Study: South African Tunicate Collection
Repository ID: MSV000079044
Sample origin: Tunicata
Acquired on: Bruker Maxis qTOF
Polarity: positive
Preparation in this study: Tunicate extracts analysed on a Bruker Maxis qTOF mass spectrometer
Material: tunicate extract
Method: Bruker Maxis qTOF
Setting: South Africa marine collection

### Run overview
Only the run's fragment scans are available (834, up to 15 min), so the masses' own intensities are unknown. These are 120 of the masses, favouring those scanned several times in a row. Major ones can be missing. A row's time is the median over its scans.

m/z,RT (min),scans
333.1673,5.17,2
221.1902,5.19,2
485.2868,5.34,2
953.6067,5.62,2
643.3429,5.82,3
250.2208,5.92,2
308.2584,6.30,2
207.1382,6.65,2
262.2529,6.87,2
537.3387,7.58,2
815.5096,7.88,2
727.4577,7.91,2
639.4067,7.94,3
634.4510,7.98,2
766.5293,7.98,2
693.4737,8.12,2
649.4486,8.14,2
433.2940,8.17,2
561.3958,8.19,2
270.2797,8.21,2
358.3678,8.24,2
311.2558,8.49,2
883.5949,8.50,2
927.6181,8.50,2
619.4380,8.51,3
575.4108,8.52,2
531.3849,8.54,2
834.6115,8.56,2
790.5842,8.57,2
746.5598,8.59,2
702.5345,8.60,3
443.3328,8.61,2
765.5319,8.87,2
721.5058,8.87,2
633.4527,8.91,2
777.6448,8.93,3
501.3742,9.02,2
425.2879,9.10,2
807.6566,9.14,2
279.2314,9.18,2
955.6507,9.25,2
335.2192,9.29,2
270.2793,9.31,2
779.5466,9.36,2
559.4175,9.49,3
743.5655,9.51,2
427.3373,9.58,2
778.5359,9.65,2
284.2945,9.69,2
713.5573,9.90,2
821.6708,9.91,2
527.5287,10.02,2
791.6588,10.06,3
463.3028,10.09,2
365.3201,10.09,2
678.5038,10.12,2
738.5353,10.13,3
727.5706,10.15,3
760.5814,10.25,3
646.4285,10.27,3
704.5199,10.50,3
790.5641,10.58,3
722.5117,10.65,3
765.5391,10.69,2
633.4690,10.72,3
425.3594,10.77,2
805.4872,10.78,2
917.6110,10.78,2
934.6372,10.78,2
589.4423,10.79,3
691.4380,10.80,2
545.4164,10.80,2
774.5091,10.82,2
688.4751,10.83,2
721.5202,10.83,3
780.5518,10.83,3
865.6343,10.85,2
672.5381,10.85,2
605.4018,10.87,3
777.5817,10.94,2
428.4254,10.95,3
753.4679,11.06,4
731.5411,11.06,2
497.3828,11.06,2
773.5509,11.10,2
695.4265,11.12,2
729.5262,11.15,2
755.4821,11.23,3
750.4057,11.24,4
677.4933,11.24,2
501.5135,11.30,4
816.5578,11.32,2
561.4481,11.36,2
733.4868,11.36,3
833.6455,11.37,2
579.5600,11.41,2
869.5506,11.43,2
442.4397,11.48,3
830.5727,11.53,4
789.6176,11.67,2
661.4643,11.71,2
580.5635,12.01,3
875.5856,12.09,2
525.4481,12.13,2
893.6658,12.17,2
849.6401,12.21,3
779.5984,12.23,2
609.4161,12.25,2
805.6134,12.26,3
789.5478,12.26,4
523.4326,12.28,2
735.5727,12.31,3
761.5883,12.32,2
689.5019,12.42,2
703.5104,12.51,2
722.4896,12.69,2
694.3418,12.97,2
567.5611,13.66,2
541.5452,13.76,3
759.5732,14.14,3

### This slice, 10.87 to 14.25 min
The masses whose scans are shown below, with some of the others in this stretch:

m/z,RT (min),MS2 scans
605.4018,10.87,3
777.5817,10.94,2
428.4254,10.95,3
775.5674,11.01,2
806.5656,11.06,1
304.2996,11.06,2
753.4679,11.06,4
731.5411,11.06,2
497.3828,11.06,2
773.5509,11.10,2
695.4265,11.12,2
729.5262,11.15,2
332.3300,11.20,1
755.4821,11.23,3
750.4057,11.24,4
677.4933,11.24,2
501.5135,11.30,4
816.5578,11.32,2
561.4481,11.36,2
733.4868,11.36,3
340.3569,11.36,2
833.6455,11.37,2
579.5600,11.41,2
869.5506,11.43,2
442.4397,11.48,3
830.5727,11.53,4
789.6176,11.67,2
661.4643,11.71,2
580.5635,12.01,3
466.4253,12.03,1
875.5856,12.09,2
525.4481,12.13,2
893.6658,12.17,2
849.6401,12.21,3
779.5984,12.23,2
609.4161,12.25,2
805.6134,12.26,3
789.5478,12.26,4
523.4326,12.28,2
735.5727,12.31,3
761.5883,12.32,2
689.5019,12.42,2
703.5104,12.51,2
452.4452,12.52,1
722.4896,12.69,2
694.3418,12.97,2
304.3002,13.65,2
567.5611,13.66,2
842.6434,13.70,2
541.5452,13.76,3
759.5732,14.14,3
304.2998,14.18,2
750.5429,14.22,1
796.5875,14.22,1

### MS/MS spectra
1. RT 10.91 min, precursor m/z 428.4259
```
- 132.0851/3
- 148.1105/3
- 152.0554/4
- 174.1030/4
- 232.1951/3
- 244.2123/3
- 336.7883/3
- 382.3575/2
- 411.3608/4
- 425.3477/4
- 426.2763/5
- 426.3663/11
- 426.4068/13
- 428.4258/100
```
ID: Best ion formula, uncertain: C30H54N+. This scan alone may not settle the call.

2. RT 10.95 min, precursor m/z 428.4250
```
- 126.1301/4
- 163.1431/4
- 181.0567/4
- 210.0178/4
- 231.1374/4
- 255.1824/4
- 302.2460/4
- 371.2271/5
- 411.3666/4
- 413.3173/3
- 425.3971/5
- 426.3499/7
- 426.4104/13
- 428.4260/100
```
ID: Best ion formula, uncertain: C30H54N+.

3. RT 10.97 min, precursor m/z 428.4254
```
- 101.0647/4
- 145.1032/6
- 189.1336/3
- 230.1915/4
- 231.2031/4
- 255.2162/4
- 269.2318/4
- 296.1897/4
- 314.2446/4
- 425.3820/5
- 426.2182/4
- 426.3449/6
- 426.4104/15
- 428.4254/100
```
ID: Best ion formula, uncertain: C30H54N+.

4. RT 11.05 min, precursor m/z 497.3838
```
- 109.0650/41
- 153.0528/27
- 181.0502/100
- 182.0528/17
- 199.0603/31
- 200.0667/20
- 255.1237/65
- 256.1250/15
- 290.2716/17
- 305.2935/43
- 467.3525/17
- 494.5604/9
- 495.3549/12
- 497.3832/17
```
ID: Ion C29H53O6+, likely [M+H]+ of C29H52O6; structure open. This scan alone may not settle the call. (p = 0.76).
Annotated peaks:
- 497.3832 = C29H53O6+ (precursor)
- 255.1237 = C13H19O5+
- 199.0603 = C9H11O5+
- 181.0502 = C9H9O4+
- 109.0650 = C7H9O+

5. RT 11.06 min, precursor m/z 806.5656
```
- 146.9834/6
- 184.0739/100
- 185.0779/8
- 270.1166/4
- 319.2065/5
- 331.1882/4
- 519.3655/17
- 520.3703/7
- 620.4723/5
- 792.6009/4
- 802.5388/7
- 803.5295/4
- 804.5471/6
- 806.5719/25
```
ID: Probably PC 38:6, C46H80NO8P, as [M+H]+. (p = 0.75).
Annotated peaks:
- 806.5719 = C46H81NO8P+ (precursor)
- 331.1882 = C13H32O7P+
- 146.9834 = C4H4O4P+

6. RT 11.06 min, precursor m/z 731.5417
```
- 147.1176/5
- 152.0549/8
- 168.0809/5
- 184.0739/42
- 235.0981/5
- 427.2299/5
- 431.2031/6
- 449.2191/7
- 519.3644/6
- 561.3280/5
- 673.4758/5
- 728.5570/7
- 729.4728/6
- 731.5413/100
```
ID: Fragments with one fitting formula: 147.1176 C11H15+.

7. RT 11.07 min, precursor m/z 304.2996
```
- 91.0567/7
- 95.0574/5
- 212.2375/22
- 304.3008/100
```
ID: Composition C21H38N+; not identified further. (p = 1.00). Likely class: Benzene and substituted derivatives.
Annotated peaks:
- 304.3008 = C21H38N+ (precursor)
- 212.2375 = C14H30N+ loss of C7H8

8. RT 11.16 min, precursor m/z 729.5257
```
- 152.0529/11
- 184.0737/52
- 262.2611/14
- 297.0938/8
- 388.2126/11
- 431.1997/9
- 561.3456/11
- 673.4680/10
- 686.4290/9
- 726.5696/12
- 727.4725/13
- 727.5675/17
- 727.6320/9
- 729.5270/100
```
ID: Losses from the precursor: C4H8 to 673.4680.

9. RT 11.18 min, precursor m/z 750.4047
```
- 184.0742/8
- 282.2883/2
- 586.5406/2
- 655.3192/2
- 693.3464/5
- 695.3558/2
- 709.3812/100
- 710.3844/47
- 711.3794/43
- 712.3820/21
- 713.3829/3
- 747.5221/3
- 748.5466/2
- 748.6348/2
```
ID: Ranked ion formulas (unconfirmed): C39H60NO13+ 0.21.

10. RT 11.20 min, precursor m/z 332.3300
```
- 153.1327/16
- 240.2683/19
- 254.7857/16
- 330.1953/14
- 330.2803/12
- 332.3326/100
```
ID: [M]+ of C23H42N; a weak lead is Benzyl-dimethyl-tetradecylammonium, CCCCCCCCCCCCCC[N+](C)(C)Cc1ccccc1 or something close to it.

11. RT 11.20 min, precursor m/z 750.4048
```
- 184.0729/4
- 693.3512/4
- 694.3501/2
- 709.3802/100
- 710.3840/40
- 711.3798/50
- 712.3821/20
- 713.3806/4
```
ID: Ranked ion formulas (unconfirmed): C39H60NO13+ 0.16.

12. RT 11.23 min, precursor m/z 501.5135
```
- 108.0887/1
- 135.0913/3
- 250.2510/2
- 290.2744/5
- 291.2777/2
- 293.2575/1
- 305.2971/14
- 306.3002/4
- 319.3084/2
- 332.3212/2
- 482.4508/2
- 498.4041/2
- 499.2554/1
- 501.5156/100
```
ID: Ranked ion formulas (unconfirmed): C34H65N2+ 0.16.

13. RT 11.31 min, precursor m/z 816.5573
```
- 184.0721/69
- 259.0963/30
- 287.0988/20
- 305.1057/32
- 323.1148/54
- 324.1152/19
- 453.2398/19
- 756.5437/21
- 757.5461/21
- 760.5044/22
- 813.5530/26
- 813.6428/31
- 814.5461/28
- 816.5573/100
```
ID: Precursor ion composition C47H79NO8P+; no structure assigned.
Annotated peaks:
- 816.5573 = C47H79NO8P+ (precursor)
- 453.2398 = C24H38O6P+

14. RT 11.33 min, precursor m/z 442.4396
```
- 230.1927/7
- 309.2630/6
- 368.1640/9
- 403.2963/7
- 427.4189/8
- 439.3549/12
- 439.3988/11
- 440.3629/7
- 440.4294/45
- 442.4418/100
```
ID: Ranked ion formulas (unconfirmed): C31H56N+ 0.54. Top candidate: [M+H]+ of C31H55N.

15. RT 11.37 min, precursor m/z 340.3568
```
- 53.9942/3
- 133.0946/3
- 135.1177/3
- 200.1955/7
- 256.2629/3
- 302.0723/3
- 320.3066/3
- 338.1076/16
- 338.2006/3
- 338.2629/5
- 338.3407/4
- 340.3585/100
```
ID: Composition C22H46NO+; not identified further. This scan alone may not settle the call.

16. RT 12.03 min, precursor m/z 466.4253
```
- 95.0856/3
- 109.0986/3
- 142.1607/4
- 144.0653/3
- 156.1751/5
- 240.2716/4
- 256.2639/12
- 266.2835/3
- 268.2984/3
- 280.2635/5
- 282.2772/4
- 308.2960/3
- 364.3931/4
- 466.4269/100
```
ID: Ranked ion formulas (unconfirmed): C29H56NO3+ 0.40. Fragments with one fitting formula: 156.1751 C10H22N+, 95.0856 C7H11+.

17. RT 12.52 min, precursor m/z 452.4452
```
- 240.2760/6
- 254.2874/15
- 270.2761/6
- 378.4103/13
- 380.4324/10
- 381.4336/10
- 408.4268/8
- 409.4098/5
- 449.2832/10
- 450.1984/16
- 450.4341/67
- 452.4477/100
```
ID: Best ion formula, uncertain: C29H58NO2+.

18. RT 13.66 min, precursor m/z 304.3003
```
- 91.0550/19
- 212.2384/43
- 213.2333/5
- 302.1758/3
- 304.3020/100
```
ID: Composition C21H38N+; not identified further. (p = 1.00).
Annotated peaks:
- 304.3020 = C21H38N+ (precursor)
- 212.2384 = C14H30N+ loss of C7H8
- 91.0550 = C7H7+

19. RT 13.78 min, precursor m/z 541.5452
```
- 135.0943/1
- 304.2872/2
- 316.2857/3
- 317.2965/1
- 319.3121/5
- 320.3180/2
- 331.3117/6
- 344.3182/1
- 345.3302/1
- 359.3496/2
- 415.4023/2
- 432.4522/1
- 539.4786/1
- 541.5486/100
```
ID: Ranked ion formulas (unconfirmed): C37H69N2+ 0.41.

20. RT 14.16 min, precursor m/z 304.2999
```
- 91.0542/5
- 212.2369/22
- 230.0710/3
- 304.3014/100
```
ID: Composition C21H38N+; not identified further. (p = 1.00). Likely class: Benzene and substituted derivatives.
Annotated peaks:
- 304.3014 = C21H38N+ (precursor)
- 212.2369 = C14H30N+ loss of C7H8
- 91.0542 = C7H7+

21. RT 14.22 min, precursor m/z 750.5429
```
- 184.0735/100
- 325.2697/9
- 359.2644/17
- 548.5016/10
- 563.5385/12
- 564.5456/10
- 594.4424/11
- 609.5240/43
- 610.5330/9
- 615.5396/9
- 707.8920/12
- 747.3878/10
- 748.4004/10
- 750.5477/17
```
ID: Best ion formula, uncertain: C43H77NO7P+. (p = 0.75). Likely class: Glycerophospholipids.
Annotated peaks:
- 750.5477 = C43H77NO7P+ (precursor)
- 615.5396 = C40H71O4+ loss of C3H6NO3P
- 610.5330 = C37H73NO3P+ loss of C6H4O4
- 563.5385 = C37H71O3+ loss of C6H6NO4P
- 548.5016 = C35H66NO3+

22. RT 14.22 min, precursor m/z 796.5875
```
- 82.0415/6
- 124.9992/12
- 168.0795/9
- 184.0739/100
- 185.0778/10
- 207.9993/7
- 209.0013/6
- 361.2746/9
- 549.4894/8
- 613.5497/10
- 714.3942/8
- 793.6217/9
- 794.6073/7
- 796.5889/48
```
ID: Composition C45H83NO8P+; not identified further. (p = 0.97). Likely class: Glycerophospholipids.
Annotated peaks:
- 796.5889 = C45H83NO8P+ (precursor)
- 549.4894 = C35H65O4+
- 361.2746 = C23H37O3+
- 209.0013 = C9H6O4P+
- 207.9993 = C5H7NO6P+
- 168.0795 = C5H15NO3P+
- 124.9992 = C2H6O4P+

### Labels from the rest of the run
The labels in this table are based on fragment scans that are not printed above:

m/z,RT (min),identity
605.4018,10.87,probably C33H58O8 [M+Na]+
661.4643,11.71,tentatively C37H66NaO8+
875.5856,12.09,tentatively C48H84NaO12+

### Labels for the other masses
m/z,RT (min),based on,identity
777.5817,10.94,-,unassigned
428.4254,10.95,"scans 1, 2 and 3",tentatively C30H54N+
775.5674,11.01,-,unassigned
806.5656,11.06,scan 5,"likely PC 38:6, C46H80NO8P [M+H]+"
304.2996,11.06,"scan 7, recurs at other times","C21H38N+ (perhaps background, or a peak's tail)"
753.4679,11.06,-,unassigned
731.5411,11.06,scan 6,unassigned
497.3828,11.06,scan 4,probably C29H52O6 [M+H]+
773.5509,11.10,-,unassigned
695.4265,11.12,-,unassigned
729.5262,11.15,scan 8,unassigned
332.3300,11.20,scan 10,"tentatively Benzyl-dimethyl-tetradecylammonium or an isomer, C23H42N [M]+, usually a lab contaminant"
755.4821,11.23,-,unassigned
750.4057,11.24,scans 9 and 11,unassigned
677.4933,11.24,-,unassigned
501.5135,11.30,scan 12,unassigned
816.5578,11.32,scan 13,C47H79NO8P+
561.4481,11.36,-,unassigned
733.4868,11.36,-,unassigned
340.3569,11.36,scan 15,probably C22H46NO+
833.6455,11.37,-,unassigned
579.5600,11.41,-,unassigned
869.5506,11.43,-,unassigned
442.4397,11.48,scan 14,unassigned
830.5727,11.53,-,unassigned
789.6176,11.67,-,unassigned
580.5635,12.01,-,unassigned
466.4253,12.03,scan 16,unassigned
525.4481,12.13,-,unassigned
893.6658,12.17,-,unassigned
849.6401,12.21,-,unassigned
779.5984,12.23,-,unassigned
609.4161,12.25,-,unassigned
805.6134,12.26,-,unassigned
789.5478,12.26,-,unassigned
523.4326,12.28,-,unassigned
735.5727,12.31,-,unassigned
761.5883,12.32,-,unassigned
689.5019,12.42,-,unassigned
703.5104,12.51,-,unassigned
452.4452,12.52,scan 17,tentatively C29H58NO2+
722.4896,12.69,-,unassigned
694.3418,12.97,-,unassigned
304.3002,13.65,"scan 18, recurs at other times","C21H38N+ (perhaps background, or a peak's tail)"
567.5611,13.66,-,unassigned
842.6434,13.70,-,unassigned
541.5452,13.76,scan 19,unassigned
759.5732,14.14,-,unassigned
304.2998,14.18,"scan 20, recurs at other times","C21H38N+ (perhaps background, or a peak's tail)"
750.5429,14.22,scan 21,tentatively C43H77NO7P+
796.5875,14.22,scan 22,C45H83NO8P+